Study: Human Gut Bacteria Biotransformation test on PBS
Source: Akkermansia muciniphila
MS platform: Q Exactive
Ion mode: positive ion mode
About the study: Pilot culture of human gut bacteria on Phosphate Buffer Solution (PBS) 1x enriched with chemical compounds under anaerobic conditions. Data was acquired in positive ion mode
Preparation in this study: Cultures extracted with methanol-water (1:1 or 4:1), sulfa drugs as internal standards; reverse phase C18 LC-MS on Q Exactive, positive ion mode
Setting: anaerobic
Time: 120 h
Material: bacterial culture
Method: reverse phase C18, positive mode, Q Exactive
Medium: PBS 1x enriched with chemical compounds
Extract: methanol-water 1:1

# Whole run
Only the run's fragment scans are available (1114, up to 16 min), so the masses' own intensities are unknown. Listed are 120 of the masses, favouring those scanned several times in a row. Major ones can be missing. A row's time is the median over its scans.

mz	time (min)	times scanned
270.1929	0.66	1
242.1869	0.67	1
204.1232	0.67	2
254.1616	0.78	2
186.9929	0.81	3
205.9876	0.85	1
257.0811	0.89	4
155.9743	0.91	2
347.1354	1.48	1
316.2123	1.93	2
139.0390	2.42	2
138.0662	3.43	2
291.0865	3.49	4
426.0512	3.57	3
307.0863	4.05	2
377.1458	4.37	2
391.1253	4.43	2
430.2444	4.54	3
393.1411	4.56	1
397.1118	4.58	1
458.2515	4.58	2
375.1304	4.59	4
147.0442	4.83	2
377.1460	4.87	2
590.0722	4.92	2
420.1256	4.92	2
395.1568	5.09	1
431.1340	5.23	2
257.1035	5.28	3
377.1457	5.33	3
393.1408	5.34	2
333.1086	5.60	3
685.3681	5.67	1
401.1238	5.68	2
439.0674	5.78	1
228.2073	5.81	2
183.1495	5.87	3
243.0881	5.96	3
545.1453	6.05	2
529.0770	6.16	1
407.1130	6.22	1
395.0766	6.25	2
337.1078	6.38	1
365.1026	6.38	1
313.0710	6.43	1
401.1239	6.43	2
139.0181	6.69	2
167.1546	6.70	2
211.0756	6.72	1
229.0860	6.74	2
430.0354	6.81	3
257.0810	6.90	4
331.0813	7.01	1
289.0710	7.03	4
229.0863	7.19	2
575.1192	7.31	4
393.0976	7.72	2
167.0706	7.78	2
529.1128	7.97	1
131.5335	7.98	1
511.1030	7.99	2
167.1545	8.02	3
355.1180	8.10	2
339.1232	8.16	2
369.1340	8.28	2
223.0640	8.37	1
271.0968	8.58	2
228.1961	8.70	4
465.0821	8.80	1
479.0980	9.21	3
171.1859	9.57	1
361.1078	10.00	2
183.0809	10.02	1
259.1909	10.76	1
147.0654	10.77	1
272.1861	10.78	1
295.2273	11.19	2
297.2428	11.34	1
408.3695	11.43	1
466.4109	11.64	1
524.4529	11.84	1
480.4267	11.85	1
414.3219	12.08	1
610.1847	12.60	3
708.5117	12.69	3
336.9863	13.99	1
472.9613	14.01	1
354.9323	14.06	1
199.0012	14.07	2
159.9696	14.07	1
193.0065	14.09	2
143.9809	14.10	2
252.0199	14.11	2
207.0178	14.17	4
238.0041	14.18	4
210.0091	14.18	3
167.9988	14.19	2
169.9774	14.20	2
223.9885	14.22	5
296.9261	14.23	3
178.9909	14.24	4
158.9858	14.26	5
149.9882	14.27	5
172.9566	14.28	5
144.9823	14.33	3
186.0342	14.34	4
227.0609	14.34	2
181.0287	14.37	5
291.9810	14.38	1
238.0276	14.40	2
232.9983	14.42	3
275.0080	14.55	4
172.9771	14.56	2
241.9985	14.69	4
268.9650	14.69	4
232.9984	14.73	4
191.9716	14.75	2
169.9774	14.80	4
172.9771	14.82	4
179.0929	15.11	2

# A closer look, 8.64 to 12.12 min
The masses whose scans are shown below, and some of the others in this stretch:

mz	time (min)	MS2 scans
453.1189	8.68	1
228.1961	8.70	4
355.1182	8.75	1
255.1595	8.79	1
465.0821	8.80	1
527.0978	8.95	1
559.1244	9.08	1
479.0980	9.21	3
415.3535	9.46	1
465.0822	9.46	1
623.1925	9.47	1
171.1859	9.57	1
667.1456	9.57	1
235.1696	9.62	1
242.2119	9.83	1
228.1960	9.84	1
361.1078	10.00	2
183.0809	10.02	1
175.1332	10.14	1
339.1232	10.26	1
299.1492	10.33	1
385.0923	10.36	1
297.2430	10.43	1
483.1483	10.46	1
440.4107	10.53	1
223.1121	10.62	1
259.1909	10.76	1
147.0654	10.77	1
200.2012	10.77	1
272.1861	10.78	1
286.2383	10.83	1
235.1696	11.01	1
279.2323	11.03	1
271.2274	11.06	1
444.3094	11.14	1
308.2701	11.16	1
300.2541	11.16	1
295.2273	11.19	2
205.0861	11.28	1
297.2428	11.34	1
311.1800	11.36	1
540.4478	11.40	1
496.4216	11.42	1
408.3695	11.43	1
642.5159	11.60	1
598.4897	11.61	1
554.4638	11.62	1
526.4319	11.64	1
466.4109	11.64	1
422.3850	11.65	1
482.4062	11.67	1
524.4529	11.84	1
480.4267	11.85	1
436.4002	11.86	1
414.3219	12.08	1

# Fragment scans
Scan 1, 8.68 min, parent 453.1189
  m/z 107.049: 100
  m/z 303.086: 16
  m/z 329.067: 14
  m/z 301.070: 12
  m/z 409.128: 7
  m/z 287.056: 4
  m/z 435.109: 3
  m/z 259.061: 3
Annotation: The ion is C24H21O9+.

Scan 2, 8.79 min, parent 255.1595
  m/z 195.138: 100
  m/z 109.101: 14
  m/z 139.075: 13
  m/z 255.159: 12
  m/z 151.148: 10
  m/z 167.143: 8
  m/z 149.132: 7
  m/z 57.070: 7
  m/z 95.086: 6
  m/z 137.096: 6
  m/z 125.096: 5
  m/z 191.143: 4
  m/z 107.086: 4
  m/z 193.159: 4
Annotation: The ion is C14H23O4+.

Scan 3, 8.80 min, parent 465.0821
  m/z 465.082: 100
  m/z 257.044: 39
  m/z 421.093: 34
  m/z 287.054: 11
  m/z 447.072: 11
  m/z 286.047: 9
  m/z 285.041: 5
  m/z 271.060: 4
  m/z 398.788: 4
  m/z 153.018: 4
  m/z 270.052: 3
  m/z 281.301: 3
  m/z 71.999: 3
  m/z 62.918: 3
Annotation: The ion is C24H17O10+.

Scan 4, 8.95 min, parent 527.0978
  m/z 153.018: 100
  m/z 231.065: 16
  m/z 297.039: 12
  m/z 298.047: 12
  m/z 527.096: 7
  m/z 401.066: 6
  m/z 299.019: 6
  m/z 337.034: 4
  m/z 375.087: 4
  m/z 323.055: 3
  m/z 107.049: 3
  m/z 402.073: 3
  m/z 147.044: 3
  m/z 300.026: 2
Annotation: C29H19O10+; most likely C29H18O10 as [M+H]+. No structure assigned.

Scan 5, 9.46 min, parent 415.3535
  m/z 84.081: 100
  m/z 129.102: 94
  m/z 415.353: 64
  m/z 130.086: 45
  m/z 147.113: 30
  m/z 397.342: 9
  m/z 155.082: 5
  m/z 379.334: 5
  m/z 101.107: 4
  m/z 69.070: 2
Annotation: Fragment formulas: 397.342 C23H45N2O3+, 155.082 C7H11N2O2+, 147.113 C6H15N2O2+, 130.086 C6H12NO2+, 129.102 C6H13N2O+, 84.081 C5H10N+. [M+H]+ of C23H46N2O4; a weak lead is CCCCCCCCCCCCCCC(O)CC(=O)NC(CCCCN)C(=O)O or something close to it. Class: Carboxylic acids and derivatives.

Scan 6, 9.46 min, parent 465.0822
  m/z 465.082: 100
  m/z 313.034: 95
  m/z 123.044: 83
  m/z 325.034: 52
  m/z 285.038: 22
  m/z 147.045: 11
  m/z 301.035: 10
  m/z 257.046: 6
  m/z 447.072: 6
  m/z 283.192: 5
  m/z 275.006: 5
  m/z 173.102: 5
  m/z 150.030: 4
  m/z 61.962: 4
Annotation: C24H17O10+; most likely C24H16O10 as [M+H]+. No structure assigned.

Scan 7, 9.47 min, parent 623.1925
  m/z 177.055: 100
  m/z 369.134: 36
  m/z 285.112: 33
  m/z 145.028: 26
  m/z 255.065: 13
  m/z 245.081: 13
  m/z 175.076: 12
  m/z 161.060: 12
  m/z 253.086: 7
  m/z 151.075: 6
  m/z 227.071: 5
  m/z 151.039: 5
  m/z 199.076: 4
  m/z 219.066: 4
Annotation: Ranked ion formulas (unconfirmed): C36H31O10+, score 0.55. Top candidate: [M+H]+ of C36H30O10.

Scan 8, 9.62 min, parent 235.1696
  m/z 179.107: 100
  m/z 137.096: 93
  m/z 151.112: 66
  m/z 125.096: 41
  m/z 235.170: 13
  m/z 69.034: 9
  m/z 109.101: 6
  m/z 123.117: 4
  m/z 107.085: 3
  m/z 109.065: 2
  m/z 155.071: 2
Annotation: Fragment formulas: 179.107 C11H15O2+, 137.096 C9H13O+. C15H23O2+; most likely C15H22O2 as [M+H]+. No structure assigned.
Ranked candidates for C15H22O2 [M+H]+: CC(C)=CC(=O)CC(C)C1CCC(C)=CC1=O, p=0.25; 3,7,11-trimethyl-9-oxododeca-2,7,10-trienal, CC(C)=CC(=O)C=C(C)CCCC(C)=CC=O, p=0.04; CC(C)=CC(=O)CC1(C)C2CCC1(C)C(=O)C2, p=0.03; not listed, p=0.68

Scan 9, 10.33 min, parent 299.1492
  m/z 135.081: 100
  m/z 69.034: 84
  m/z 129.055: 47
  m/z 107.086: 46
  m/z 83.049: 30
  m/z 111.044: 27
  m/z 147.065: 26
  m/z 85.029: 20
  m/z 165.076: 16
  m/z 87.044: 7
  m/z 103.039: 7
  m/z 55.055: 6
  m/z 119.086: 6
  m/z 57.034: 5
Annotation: C15H23O6+; most likely C15H22O6 as [M+H]+. No structure assigned.
Ranked candidates for C15H22O6 [M+H]+: Cc1ccc(C2OCC(O)C(C(O)C(O)CO)O2)cc1C, p=0.14; Cc1ccc(C2OC(CO)C(O)C(C(O)CO)O2)cc1C, p=0.11; Cc1ccc(C2OCC(O)C(C(O)C(O)CO)O2)c(C)c1, p=0.05; not listed, p=0.70

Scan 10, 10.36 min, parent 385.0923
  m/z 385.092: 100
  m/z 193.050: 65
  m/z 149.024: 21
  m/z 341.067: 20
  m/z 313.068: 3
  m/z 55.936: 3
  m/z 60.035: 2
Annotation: The ion is C20H17O8+.

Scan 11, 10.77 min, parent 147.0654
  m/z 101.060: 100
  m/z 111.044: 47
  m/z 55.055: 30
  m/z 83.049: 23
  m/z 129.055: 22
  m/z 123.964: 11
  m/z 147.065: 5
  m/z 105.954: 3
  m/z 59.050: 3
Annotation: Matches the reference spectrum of adipic acid. Formula C6H10O4, ion [M+H]+, structure O=C(O)CCCCC(=O)O.

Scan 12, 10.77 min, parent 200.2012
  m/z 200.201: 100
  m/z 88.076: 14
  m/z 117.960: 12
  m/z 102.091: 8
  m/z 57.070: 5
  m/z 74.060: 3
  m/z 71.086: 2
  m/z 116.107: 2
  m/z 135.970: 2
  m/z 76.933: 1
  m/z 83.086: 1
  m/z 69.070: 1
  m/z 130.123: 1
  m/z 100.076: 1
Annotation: C12H26NO+; most likely C12H25NO as [M+H]+. No structure assigned.
Ranked candidates for C12H25NO [M+H]+: Dodecanamide, CCCCCCCCCCCC(N)=O, p=0.38; N,N-Dimethyldecanamide, CCCCCCCCCC(=O)N(C)C, p=0.06; not listed, p=0.56

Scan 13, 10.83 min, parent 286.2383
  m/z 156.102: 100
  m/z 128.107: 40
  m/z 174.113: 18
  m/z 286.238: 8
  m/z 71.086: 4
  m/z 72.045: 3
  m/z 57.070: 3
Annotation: C16H32NO3+; most likely C16H31NO3 as [M+H]+. No structure assigned.

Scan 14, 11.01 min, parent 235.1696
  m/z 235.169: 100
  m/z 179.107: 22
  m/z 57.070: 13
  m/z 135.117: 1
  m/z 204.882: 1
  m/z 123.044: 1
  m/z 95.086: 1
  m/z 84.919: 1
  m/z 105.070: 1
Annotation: The ion is C15H23O2+.

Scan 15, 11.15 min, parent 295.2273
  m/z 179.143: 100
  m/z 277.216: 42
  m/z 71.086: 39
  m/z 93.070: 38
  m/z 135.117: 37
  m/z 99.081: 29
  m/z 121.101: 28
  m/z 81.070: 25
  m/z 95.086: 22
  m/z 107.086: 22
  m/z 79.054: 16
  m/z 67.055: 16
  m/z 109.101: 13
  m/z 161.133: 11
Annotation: Fragments: 277.216 C18H29O2+, 179.143 C12H19O+, 93.070 C7H9+, 71.086 C5H11+. Lipid FA 18:3;O (C18H30O3, [M+H]+), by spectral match.

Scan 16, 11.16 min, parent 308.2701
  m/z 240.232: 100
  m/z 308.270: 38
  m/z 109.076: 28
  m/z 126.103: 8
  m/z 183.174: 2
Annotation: C18H34N3O+; most likely C18H33N3O as [M+H]+. No structure assigned.
Ranked candidates for C18H33N3O [M+H]+: CCCCCCCCCCCC(=O)NCCCn1cccn1 (in silico), p=0.15; N-(3-imidazol-1-ylpropyl)dodecanamide, CCCCCCCCCCCC(=O)NCCCn1ccnc1, p=0.03; not listed, p=0.82

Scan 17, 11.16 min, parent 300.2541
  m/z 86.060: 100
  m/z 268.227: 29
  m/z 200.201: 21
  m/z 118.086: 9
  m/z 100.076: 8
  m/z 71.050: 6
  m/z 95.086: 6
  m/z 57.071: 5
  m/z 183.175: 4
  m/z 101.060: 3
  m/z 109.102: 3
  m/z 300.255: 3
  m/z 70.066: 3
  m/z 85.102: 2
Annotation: C17H34NO3+; most likely C17H33NO3 as [M+H]+. No structure assigned.

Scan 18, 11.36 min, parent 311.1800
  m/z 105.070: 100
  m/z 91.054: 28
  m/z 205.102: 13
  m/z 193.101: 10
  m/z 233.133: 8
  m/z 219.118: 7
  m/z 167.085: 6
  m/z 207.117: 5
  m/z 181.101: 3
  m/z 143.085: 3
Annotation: Formula only (level 4): ion C24H23+; adduct uncertain.

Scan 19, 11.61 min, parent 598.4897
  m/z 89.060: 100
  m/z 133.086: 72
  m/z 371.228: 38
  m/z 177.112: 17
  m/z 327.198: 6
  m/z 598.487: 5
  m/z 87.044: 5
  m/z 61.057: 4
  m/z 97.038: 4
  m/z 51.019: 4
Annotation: Fragment formulas: 371.228 C16H35O9+, 87.044 C4H7O2+. C31H68NO9+; most likely C31H64O9 as [M+NH4]+. No structure assigned.
Ranked candidates for C31H64O9 [M+NH4]+: CCCCCCCCCCCCCCCOCCOCCOCCOCCOCCOCCOCCOCCO, p=0.26; CCCCCCCCCCCCCC(C)OCCOCCOCCOCCOCCOCCOCCOCCO (in silico), p=0.05; CC(C)CCCC(C)CCCC(C)CCOCCOCCOCCOCCOCCOCCOCCOCCO, p=0.04; not listed, p=0.65

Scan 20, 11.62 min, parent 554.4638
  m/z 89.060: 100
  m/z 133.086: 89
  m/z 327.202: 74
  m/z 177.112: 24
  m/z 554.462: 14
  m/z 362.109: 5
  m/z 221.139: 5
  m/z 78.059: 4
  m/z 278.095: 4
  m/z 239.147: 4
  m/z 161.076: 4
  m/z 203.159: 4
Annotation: C29H64NO8+; most likely C29H60O8 as [M+NH4]+. No structure assigned.
Ranked candidates for C29H60O8 [M+NH4]+: CCCCCCCCCCCCCCCOCCOCCOCCOCCOCCOCCOCCO, p=0.24; CCCCCCCCCCCCCC(C)OCCOCCOCCOCCOCCOCCOCCO (in silico), p=0.06; not listed, p=0.70

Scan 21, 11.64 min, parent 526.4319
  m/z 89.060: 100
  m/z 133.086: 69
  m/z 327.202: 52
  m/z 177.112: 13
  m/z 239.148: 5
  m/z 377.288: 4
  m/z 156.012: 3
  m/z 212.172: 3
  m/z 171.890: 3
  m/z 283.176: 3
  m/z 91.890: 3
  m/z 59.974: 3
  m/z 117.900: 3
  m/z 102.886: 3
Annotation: C27H60NO8+; most likely C27H56O8 as [M+NH4]+. No structure assigned.
Ranked candidates for C27H56O8 [M+NH4]+: CCCCCCCCCCCCCOCCOCCOCCOCCOCCOCCOCCO, p=0.19; CCCCCCCCCCCC(C)OCCOCCOCCOCCOCCOCCOCCO (in silico), p=0.10; not listed, p=0.71

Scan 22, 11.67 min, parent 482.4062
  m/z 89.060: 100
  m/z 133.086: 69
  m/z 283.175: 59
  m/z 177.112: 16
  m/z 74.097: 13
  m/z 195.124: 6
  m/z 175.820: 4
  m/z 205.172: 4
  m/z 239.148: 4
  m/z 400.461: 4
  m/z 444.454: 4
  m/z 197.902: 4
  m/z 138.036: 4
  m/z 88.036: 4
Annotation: C25H56NO7+; most likely C25H52O7 as [M+NH4]+. No structure assigned. Class: Organooxygen compounds.
Ranked candidates for C25H52O7 [M+NH4]+: CCCCCCCCCCCCCOCCOCCOCCOCCOCCOCCO, p=0.28; CCCCCCCCCCCC(C)OCCOCCOCCOCCOCCOCCO (in silico), p=0.06; not listed, p=0.66

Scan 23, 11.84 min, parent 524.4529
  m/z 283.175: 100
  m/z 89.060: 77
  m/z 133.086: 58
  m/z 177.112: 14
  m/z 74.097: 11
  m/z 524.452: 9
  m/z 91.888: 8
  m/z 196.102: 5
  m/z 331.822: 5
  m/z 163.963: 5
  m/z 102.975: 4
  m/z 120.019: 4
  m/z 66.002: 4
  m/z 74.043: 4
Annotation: C28H62NO7+; most likely C28H58O7 as [M+NH4]+. No structure assigned.
Ranked candidates for C28H58O7 [M+NH4]+: CCCCCCCCCCCCCCCCOCCOCCOCCOCCOCCOCCO, p=0.45; CCCCCCCCCCCCCCC(C)OCCOCCOCCOCCOCCOCCO (in silico), p=0.04; not listed, p=0.51

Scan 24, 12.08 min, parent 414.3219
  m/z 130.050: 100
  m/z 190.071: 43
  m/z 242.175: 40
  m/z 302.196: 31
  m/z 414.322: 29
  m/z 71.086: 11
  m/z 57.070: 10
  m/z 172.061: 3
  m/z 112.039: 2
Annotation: C23H44NO5+; most likely C23H43NO5 as [M+H]+. No structure assigned.

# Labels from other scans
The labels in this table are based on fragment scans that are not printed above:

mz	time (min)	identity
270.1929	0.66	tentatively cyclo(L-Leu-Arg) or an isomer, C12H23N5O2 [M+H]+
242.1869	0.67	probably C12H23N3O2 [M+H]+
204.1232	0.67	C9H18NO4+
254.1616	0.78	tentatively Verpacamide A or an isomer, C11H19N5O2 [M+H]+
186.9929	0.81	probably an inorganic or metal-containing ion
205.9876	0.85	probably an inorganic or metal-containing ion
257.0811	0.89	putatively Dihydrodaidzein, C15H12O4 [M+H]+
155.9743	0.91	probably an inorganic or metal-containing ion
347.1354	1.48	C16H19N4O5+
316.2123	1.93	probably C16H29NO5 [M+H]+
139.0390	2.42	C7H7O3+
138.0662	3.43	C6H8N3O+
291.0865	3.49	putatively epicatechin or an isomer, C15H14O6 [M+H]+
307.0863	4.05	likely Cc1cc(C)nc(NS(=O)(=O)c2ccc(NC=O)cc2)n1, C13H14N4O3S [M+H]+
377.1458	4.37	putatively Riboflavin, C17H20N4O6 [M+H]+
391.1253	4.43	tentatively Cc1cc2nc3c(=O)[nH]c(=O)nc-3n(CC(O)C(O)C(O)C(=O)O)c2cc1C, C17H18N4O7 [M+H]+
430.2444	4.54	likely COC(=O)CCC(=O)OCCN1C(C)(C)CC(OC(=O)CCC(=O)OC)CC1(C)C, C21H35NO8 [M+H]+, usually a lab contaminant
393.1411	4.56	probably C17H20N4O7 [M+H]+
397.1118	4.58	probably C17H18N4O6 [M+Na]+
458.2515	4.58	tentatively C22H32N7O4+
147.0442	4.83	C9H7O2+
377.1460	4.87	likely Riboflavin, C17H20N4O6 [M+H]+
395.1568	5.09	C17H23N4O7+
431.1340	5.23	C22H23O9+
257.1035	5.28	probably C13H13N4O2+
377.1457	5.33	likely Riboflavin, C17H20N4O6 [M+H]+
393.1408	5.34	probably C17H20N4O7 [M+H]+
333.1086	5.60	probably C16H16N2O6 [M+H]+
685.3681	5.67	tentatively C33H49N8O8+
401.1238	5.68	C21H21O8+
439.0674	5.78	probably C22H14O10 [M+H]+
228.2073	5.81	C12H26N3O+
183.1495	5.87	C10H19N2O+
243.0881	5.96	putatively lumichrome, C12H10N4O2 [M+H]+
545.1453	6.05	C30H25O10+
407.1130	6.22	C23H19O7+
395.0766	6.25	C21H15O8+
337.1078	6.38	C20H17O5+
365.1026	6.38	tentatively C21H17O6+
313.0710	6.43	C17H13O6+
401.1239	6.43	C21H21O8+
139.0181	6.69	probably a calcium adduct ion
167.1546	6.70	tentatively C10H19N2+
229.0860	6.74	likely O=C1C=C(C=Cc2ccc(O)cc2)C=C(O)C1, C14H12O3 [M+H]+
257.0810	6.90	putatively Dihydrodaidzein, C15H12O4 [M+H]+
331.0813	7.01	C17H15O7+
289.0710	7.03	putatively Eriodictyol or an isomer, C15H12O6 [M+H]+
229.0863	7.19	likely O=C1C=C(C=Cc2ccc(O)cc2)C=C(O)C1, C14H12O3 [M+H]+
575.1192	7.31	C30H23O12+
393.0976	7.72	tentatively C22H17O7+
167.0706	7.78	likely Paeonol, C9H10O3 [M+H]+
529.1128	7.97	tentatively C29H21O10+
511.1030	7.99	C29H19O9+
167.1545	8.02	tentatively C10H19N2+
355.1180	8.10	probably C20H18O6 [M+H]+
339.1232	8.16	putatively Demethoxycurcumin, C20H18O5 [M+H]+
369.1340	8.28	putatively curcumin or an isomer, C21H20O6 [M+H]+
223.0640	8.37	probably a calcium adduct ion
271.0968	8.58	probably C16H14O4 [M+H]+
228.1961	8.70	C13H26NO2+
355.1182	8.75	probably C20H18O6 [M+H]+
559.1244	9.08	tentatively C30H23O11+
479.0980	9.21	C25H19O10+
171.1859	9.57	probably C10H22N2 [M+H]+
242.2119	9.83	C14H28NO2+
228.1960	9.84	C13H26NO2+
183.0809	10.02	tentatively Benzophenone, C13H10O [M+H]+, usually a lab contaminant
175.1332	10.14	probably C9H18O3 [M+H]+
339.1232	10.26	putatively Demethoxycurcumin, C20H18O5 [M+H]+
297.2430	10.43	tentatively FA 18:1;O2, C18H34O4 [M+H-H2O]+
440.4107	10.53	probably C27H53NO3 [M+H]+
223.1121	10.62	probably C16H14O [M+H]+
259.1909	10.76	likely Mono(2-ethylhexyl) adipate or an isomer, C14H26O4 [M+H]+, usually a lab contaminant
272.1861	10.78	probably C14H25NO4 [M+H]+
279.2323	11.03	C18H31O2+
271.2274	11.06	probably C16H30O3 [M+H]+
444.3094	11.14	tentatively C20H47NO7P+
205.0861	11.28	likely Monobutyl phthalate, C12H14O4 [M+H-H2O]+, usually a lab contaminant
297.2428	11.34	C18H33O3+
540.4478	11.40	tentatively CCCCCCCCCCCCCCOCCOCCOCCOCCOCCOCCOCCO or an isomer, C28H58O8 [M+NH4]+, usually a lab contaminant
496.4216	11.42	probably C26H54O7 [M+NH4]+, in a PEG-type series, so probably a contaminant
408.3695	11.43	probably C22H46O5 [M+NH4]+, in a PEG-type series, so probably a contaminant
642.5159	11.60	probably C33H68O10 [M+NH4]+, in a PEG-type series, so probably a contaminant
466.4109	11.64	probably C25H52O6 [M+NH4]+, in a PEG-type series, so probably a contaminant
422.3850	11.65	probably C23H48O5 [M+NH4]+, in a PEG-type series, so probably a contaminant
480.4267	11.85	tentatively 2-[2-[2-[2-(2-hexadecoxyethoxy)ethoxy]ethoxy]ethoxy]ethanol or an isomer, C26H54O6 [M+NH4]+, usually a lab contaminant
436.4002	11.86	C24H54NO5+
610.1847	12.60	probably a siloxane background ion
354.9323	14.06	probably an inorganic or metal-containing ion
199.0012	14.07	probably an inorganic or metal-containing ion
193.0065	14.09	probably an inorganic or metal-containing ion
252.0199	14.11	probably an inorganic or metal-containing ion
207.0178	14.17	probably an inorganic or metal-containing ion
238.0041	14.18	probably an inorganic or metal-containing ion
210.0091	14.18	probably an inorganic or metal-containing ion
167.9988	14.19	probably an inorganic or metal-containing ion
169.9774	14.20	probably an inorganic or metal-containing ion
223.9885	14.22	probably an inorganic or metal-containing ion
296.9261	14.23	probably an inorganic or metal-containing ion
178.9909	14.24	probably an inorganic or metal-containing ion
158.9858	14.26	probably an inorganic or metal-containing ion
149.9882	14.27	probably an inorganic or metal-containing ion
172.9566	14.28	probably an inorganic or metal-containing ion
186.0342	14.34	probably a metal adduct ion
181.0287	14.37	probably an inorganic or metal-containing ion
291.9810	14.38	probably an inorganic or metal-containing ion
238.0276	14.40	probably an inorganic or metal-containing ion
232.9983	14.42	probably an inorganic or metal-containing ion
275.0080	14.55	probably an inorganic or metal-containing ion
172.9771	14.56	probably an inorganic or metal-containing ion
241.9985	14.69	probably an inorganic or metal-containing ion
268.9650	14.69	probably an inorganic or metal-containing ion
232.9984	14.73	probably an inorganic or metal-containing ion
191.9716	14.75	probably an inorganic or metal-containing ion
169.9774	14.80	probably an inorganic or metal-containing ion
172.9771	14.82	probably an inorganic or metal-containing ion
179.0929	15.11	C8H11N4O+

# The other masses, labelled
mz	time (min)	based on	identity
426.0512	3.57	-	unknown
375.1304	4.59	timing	probably [M+H-H2O]+ of the molecule that gives 393.1411 (C17H20N4O7)
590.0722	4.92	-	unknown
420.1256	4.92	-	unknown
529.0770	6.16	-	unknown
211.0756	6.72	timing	probably [M+H-H2O]+ of the molecule that gives 229.0860 (likely O=C1C=C(C=Cc2ccc(O)cc2)C=C(O)C1)
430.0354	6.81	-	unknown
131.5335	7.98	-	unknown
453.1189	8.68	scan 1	C24H21O9+
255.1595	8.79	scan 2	C14H23O4+
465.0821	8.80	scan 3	C24H17O10+
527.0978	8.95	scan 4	probably C29H18O10 [M+H]+
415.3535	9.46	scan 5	tentatively CCCCCCCCCCCCCCC(O)CC(=O)NC(CCCCN)C(=O)O or an isomer, C23H46N2O4 [M+H]+
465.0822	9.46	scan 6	probably C24H16O10 [M+H]+
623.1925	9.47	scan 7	unknown
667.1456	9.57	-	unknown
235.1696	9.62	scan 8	probably C15H22O2 [M+H]+
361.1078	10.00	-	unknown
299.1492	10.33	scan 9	probably C15H22O6 [M+H]+
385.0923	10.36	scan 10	C20H17O8+
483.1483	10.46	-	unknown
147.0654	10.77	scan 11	putatively adipic acid, C6H10O4 [M+H]+
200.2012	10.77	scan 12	probably C12H25NO [M+H]+
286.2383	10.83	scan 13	probably C16H31NO3 [M+H]+
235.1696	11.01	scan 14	C15H23O2+
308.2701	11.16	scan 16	probably C18H33N3O [M+H]+
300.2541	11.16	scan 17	probably C17H33NO3 [M+H]+
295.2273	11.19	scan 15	putatively FA 18:3;O, C18H30O3 [M+H]+
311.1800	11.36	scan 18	C24H23+
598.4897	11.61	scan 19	probably C31H64O9 [M+NH4]+, in a PEG-type series, so probably a contaminant
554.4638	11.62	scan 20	probably C29H60O8 [M+NH4]+, in a PEG-type series, so probably a contaminant
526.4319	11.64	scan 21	probably C27H56O8 [M+NH4]+
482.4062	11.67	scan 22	probably C25H52O7 [M+NH4]+
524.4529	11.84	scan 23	probably C28H58O7 [M+NH4]+
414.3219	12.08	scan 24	probably C23H43NO5 [M+H]+
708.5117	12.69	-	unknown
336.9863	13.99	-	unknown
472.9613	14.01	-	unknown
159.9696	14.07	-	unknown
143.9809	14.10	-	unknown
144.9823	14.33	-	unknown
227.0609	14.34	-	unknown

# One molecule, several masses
- At 4.56 min, 2 masses probably come from one molecule, C17H20N4O7: 393.1411 [M+H]+ and 375.1304 [M+H-H2O]+.
- At 6.74 min, 2 masses probably come from one molecule, likely O=C1C=C(C=Cc2ccc(O)cc2)C=C(O)C1 (C14H12O3): 229.0860 [M+H]+ and 211.0756 [M+H-H2O]+.